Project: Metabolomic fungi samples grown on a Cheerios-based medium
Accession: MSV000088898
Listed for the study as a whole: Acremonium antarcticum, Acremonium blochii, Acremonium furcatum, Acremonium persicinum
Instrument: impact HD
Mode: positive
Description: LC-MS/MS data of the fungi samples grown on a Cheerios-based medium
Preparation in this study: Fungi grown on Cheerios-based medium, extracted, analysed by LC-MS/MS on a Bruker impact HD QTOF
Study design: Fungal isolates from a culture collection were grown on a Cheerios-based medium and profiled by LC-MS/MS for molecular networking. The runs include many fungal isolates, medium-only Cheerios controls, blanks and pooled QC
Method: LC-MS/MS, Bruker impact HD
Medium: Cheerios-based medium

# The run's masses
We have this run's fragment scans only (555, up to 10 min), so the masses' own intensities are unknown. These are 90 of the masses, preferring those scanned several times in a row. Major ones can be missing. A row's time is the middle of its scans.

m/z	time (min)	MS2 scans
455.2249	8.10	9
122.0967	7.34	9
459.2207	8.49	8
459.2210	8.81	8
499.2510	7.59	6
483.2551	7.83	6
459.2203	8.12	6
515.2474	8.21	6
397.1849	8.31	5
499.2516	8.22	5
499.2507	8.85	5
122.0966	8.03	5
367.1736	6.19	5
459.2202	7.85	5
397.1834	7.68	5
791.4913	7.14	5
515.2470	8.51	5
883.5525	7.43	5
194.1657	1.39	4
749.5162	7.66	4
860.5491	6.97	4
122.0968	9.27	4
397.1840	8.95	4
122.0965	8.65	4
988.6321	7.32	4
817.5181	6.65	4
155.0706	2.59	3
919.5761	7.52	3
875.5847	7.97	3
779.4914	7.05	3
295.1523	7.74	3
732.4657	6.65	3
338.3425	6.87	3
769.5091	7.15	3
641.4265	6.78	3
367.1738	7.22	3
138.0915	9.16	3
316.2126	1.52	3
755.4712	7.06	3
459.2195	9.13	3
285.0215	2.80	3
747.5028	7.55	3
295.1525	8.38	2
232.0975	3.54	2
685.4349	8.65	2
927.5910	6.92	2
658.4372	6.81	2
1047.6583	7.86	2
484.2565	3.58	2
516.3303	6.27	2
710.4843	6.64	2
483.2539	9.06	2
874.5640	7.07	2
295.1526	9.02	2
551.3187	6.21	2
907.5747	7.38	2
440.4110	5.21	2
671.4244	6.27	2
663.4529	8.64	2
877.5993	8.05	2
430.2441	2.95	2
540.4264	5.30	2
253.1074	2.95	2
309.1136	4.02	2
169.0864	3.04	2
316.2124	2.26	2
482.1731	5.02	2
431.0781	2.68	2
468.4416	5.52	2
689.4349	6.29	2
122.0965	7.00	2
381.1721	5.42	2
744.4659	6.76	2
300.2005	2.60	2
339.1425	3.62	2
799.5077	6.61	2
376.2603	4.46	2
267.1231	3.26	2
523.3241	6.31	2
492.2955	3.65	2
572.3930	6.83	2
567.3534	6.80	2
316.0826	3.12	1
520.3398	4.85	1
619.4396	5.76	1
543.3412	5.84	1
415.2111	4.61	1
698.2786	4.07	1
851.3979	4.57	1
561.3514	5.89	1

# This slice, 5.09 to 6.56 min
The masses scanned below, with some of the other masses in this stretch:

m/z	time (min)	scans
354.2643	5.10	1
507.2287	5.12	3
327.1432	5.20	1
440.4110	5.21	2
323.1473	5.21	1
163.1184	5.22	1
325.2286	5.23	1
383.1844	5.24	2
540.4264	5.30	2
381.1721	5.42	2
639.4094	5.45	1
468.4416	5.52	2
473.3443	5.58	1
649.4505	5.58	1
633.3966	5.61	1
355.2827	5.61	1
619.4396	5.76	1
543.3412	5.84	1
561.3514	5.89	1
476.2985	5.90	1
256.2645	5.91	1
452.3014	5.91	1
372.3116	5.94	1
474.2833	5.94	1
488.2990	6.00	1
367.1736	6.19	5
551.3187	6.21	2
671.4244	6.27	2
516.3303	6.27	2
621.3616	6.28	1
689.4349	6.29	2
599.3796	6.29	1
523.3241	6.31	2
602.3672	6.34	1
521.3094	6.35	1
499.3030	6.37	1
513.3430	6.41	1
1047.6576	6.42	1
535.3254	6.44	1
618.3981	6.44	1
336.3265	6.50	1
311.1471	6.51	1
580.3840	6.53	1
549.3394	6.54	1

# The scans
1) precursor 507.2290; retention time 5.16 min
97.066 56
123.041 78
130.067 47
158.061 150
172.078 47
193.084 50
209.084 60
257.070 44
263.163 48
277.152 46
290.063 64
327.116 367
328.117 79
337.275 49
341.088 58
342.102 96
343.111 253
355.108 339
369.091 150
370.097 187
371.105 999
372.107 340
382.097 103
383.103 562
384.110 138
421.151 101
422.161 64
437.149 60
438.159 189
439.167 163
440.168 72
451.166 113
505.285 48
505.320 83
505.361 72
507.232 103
Ion C32H31N2O4+, likely [M+H]+ of C32H30N2O4; structure open.
Possible structures for C32H30N2O4 [M+H]+ (probability): Asterriquinone, C=CC(C)(C)n1cc(C2=C(O)C(=O)C(c3cn(C(C)(C)C=C)c4ccccc34)=C(O)C2=O)c2ccccc21: 11%; Demethylasterriquinone B1, C=CC(C)(C)c1[nH]c2ccccc2c1C1=C(O)C(=O)C(c2c[nH]c3c(CC=C(C)C)cccc23)=C(O)C1=O: 7%; C=CC(C)(C)n1cc(C2=C(O)C(=O)C(c3cc4ccccc4n3C(C)(C)C=C)=C(O)C2=O)c2ccccc21: 4%; isoARQ, C=CC(C)(C)n1cc(C2=C(O)C(=O)C(c3c(CC=C(C)C)[nH]c4ccccc34)=C(O)C2=O)c2ccccc21: 3%; not listed: 75%
Annotated peaks: m/z 507.232 precursor; m/z 451.166 C28H23N2O4+ loss of C4H8; m/z 439.167 C27H23N2O4+ loss of C5H8; m/z 437.149 C27H21N2O4+ loss of C5H10; m/z 383.103 C23H15N2O4+; m/z 371.105 C22H15N2O4+; m/z 369.091 C22H13N2O4+; m/z 355.108 C22H15N2O3+; m/z 263.163 C16H23O3+; m/z 257.070 C17H9N2O+; m/z 158.061 C10H8NO+

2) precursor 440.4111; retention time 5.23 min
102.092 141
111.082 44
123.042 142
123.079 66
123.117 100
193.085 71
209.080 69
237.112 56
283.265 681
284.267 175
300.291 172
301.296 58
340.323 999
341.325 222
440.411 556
Ion C27H54NO3+, likely [M+H]+ of C27H53NO3; structure open. Class: Fatty Acyls.
Possible structures for C27H53NO3 [M+H]+ (probability): CCCCCCCCCCCCCCCC(=O)OCCN1C(C)(C)CC(O)CC1(C)C (in silico): 21%; not listed: 79%
Annotated peaks: m/z 440.411 precursor; m/z 340.323 C21H42NO2+; m/z 300.291 C18H38NO2+; m/z 283.265 C18H35O2+; m/z 123.117 C9H15+; m/z 111.082 C7H11O+; m/z 102.092 C5H12NO+

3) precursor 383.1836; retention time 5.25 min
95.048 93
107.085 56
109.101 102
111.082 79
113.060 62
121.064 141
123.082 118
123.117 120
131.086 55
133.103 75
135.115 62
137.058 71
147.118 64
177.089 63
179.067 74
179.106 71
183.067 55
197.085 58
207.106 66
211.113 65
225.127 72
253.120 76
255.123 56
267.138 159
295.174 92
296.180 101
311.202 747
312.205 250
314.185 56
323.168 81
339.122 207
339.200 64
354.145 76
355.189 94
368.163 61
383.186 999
Ion formula probably C21H28NaO5+.
Possible structures for C21H28O5 [M+Na]+ (probability): Cortisone, CC12CCC(=O)C=C1CCC1C2C(=O)CC2(C)C1CCC2(O)C(=O)CO: 22%; Aldosterone, CC12CCC(=O)C=C1CCC1C2C(O)CC2(C=O)C(C(=O)CO)CCC12: 6%; not listed: 72%
Annotated peaks: m/z 383.186 precursor; m/z 355.189 C20H28NaO4+ loss of CO; m/z 339.122 C18H20NaO5+ loss of C3H8; m/z 323.168 C21H23O3+; m/z 255.123 C13H19O5+; m/z 253.120 C15H18NaO2+; m/z 225.127 C16H17O+; m/z 211.113 C15H15O+; m/z 179.067 C8H12NaO3+; m/z 177.089 C9H14NaO2+; m/z 147.118 C11H15+; m/z 131.086 C10H11+; m/z 123.117 C9H15+; m/z 123.082 C8H11O+; m/z 121.064 C6H10NaO+; m/z 113.060 C6H9O2+; m/z 111.082 C7H11O+; m/z 109.101 C8H13+; m/z 107.085 C8H11+

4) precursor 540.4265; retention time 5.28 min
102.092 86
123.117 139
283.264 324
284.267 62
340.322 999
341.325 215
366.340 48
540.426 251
Ion C31H58NO6+, likely [M+H]+ of C31H57NO6; structure open. Class: Fatty Acyls.
Possible structures for C31H57NO6 [M+H]+ (probability): CCCCCCCCCCCCCCCC(=O)OCCN1C(C)(C)CC(OC(=O)CCC(=O)O)CC1(C)C (in silico): 23%; not listed: 77%
Annotated peaks: m/z 540.426 precursor; m/z 366.340 C23H44NO2+; m/z 340.322 C21H42NO2+; m/z 283.264 C18H35O2+; m/z 123.117 C9H15+; m/z 102.092 C5H12NO+

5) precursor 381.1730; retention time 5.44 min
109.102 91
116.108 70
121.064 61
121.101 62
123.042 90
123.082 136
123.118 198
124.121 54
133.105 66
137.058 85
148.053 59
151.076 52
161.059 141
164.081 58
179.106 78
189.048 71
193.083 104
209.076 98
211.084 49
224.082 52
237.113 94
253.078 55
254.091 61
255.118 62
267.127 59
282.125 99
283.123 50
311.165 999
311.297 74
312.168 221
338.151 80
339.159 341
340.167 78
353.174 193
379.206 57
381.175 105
Ion C23H25O5+, likely [M+H]+ of C23H24O5; structure open. A better scan would help confirm this.
Possible structures for C23H24O5 [M+H]+ (probability): rotiorin, CCC(C)C=C(C)C=CC1=CC2=CC3=C(C(C)=O)C(=O)OC3(C)C(=O)C2=CO1: 28%; CCC(C)C=C(C)C=CC1=CC2=CC(=O)C3(C)OC(=O)C(C(C)=O)=C3C2=CO1: 16%; not listed: 56%
Annotated peaks: m/z 381.175 precursor; m/z 353.174 C22H25O4+ loss of CO; m/z 339.159 C21H23O4+ loss of C2H2O; m/z 311.165 C20H23O3+ loss of C3H2O2; m/z 255.118 C20H15+; m/z 161.059 C10H9O2+; m/z 151.076 C9H11O2+; m/z 123.118 C9H15+; m/z 123.082 C8H11O+; m/z 121.101 C9H13+; m/z 109.102 C8H13+

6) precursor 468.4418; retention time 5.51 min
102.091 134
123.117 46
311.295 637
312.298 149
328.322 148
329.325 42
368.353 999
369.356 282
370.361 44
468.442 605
Tentatively CCCCCCCCCCCCCCCCCC(=O)OCCN1C(C)(C)CC(O)CC1(C)C or a related isomer (C29H57NO3, [M+H]+). Class: Fatty Acyls.
Annotated peaks: m/z 468.442 precursor; m/z 368.353 C23H46NO2+; m/z 328.322 C20H42NO2+; m/z 311.295 C20H39O2+; m/z 123.117 C9H15+; m/z 102.091 C5H12NO+

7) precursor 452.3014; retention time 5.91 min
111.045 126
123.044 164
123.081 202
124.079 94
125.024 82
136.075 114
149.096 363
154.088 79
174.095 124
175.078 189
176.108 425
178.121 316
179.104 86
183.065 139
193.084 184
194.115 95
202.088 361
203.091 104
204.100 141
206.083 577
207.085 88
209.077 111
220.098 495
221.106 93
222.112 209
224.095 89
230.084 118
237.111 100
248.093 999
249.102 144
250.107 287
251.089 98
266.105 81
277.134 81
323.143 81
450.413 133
Ion formula probably C25H42NO6+.
Annotated peaks: m/z 250.107 C13H16NO4+; m/z 248.093 C13H14NO4+; m/z 222.112 C12H16NO3+; m/z 220.098 C12H14NO3+; m/z 206.083 C11H12NO3+; m/z 202.088 C12H12NO2+; m/z 183.065 C9H11O4+; m/z 176.108 C11H14NO+; m/z 149.096 C10H13O+; m/z 136.075 C8H10NO+; m/z 125.024 C6H5O3+; m/z 123.081 C8H11O+; m/z 111.045 C6H7O2+

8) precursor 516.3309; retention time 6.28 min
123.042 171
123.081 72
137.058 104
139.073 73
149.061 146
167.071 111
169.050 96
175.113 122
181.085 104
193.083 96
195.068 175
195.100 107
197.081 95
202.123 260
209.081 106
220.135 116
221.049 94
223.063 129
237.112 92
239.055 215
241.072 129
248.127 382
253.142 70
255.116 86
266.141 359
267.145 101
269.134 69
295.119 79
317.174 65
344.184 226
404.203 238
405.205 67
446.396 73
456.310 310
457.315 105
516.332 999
Ion C28H47NNaO6+, likely [M+Na]+ of C28H47NO6; structure open. A better scan would help confirm this.
Annotated peaks: m/z 516.332 precursor; m/z 456.310 C26H43NNaO4+ loss of C2H4O2; m/z 404.203 C20H31NNaO6+; m/z 344.184 C18H27NNaO4+; m/z 295.119 C15H19O6+; m/z 266.141 C14H20NO4+; m/z 253.142 C12H22NaO4+; m/z 241.072 C11H13O6+; m/z 220.135 C13H18NO2+; m/z 202.123 C13H16NO+; m/z 197.081 C10H13O4+; m/z 195.100 C9H16NaO3+; m/z 193.083 C9H14NaO3+; m/z 175.113 C12H15O+; m/z 169.050 C8H9O4+; m/z 167.071 C9H11O3+; m/z 149.061 C9H9O2+; m/z 139.073 C6H12NaO2+; m/z 123.081 C8H11O+

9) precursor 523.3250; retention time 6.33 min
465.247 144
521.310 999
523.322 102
Formula candidates: C27H48NaO8+, score 0.16.

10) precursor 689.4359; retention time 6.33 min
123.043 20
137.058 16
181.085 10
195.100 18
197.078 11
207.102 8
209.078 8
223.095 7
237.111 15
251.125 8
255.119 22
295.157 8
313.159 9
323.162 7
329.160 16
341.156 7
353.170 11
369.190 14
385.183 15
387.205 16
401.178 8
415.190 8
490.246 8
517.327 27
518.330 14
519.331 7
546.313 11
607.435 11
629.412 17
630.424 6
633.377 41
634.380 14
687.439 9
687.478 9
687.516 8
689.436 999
Precursor loses C4H8 to 633.377, C2H4O2 to 629.412.

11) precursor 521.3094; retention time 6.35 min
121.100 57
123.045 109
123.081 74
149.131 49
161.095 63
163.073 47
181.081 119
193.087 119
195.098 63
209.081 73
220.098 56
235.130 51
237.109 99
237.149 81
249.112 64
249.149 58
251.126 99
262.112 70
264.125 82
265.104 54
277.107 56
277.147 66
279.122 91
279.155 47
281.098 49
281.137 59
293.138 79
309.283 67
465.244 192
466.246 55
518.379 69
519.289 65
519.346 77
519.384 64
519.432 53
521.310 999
Ion C27H46NaO8+, likely [M+Na]+ of C27H46O8; structure open. A better scan would help confirm this.
Annotated peaks: m/z 521.310 precursor; m/z 465.244 C23H38NaO8+ loss of C4H8; m/z 265.104 C12H18NaO5+; m/z 249.149 C15H21O3+; m/z 237.149 C14H21O3+; m/z 235.130 C12H20NaO3+; m/z 193.087 C11H13O3+; m/z 163.073 C8H12NaO2+; m/z 161.095 C9H14NaO+; m/z 123.081 C8H11O+

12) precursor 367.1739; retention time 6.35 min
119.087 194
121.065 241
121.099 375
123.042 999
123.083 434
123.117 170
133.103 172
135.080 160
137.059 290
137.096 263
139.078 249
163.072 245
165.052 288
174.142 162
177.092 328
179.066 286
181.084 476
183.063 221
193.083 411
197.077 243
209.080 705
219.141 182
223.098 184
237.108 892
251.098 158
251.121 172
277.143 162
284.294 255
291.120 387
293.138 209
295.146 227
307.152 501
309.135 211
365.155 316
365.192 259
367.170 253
Ion formula C19H27O7+; adduct and structure open. Some main peaks are unassigned, so the spectrum may be mixed.

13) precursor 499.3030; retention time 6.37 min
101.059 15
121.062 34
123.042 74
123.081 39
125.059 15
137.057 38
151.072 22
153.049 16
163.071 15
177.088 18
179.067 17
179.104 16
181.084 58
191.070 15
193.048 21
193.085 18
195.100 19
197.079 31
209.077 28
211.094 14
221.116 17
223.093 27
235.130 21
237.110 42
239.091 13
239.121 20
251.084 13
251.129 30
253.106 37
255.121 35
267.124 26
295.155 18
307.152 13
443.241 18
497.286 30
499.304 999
Ion C28H44NaO6+, likely [M+Na]+ of C28H44O6; structure open. Another ion of the same compound would help confirm this.
Annotated peaks: m/z 499.304 precursor; m/z 443.241 C24H36NaO6+ loss of C4H8; m/z 307.152 C15H24NaO5+; m/z 267.124 C14H19O5+; m/z 255.121 C11H20NaO5+; m/z 251.129 C14H19O4+; m/z 235.130 C12H20NaO3+; m/z 223.093 C10H16NaO4+; m/z 211.094 C9H16NaO4+; m/z 197.079 C8H14NaO4+; m/z 195.100 C9H16NaO3+; m/z 193.048 C8H10NaO4+; m/z 191.070 C11H11O3+; m/z 181.084 C8H14NaO3+; m/z 179.104 C9H16NaO2+; m/z 179.067 C8H12NaO3+; m/z 177.088 C9H14NaO2+; m/z 151.072 C7H12NaO2+; m/z 123.081 C8H11O+; m/z 121.062 C6H10NaO+; m/z 101.059 C5H9O2+

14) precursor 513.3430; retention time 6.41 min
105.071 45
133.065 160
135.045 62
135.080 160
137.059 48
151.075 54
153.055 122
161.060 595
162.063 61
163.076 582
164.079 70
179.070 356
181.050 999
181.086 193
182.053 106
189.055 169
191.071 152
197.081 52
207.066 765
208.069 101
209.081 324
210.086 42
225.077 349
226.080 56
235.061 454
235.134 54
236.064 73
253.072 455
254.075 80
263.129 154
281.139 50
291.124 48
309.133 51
Ion C28H49O8+, likely [M+H]+ of C28H48O8; structure open.
Annotated peaks: m/z 281.139 C15H21O5+; m/z 263.129 C15H19O4+; m/z 253.072 C12H13O6+; m/z 235.134 C14H19O3+; m/z 235.061 C12H11O5+; m/z 225.077 C11H13O5+; m/z 207.066 C11H11O4+; m/z 197.081 C10H13O4+; m/z 191.071 C11H11O3+; m/z 189.055 C11H9O3+; m/z 181.086 C10H13O3+; m/z 181.050 C9H9O4+; m/z 179.070 C10H11O3+; m/z 163.076 C10H11O2+; m/z 161.060 C10H9O2+; m/z 153.055 C8H9O3+; m/z 151.075 C9H11O2+; m/z 135.080 C9H11O+; m/z 135.045 C8H7O2+; m/z 133.065 C9H9O+; m/z 105.071 C8H9+

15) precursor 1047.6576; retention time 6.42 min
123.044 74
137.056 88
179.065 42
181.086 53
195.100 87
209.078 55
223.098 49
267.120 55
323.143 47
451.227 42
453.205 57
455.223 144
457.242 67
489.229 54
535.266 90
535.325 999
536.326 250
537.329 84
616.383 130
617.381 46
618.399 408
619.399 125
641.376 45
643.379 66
Comes out with scan 14, and the two masses fit one molecule, C28H48O8, as [M+H]+ there and [2M+Na]+ here. That would make the ion C56H96NaO16+.

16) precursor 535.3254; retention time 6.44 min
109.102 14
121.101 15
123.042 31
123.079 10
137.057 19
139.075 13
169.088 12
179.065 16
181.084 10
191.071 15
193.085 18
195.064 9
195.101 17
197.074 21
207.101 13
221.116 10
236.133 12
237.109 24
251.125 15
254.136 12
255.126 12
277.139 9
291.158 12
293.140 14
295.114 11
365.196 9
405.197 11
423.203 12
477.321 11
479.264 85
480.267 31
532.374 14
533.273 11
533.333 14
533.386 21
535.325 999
Appears at about the same time as scan 14, and together they fit one molecule, C28H48O8, as [M+H]+ there and [M+Na]+ here. So this ion is probably C28H48NaO8+.
Annotated peaks: m/z 535.325 precursor; m/z 479.264 C24H40NaO8+ loss of C4H8; m/z 423.203 C20H32NaO8+; m/z 295.114 C13H20NaO6+; m/z 293.140 C16H21O5+; m/z 251.125 C12H20NaO4+; m/z 191.071 C11H11O3+; m/z 181.084 C8H14NaO3+; m/z 139.075 C8H11O2+; m/z 123.079 C6H12NaO+; m/z 121.101 C9H13+; m/z 109.102 C8H13+

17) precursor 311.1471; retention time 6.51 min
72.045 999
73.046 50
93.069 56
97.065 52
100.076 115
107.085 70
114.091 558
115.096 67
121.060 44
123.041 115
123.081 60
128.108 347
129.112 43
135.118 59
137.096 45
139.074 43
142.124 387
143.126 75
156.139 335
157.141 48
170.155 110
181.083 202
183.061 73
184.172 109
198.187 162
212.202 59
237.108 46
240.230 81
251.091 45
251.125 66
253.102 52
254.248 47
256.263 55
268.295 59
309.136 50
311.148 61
Ion formula probably C14H24NaO6+. This spectrum alone may not be enough to confirm it.

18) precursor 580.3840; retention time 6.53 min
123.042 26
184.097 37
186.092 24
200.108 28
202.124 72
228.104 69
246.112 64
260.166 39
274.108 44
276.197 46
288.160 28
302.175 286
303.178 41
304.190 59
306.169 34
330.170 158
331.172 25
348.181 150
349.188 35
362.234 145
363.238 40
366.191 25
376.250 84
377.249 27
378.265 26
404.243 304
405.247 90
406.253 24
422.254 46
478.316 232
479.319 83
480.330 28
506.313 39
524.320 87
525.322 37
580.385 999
Formula candidates: C32H54NO8+, score 0.47. Precursor loses C4H8 to 524.320.

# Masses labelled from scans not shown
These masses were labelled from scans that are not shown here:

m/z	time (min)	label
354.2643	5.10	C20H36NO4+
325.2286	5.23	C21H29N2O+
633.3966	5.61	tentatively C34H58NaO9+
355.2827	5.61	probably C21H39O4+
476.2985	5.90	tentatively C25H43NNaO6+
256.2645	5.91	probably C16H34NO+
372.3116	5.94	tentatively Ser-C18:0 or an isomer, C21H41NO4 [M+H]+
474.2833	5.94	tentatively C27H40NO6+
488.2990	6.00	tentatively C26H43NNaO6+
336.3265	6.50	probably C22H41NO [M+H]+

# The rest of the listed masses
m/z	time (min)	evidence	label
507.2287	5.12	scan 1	probably C32H30N2O4 [M+H]+
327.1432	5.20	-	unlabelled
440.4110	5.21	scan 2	probably C27H53NO3 [M+H]+
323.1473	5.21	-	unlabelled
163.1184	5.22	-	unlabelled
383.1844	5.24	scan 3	tentatively C21H28NaO5+
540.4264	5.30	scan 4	probably C31H57NO6 [M+H]+
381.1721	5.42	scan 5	probably C23H24O5 [M+H]+
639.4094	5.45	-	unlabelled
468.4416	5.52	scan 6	tentatively CCCCCCCCCCCCCCCCCC(=O)OCCN1C(C)(C)CC(O)CC1(C)C or an isomer, C29H57NO3 [M+H]+, usually a lab contaminant
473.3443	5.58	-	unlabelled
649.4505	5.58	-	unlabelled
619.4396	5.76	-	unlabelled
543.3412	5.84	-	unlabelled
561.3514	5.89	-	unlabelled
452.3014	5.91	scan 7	tentatively C25H42NO6+
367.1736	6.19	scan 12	probably C19H27O7+ (the spectrum may be mixed)
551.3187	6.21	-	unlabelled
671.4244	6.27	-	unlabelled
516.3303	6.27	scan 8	probably C28H47NO6 [M+Na]+
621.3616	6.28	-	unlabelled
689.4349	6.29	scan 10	unlabelled
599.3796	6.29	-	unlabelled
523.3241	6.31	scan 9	unlabelled
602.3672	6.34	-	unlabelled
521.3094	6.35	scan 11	probably C27H46O8 [M+Na]+
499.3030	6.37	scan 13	probably C28H44O6 [M+Na]+
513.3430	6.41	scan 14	probably C28H48O8 [M+H]+
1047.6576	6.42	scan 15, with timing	probably [2M+Na]+ of the molecule that gives 513.3430 (C28H48O8)
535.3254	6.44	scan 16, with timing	probably [M+Na]+ of the molecule that gives 513.3430 (C28H48O8)
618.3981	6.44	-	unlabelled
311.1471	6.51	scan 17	tentatively C14H24NaO6+
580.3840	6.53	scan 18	unlabelled
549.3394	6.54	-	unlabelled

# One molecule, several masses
- At 6.41 min, 3 masses probably come from one molecule, C28H48O8: 513.3430 [M+H]+, 535.3254 [M+Na]+ and 1047.6576 [2M+Na]+.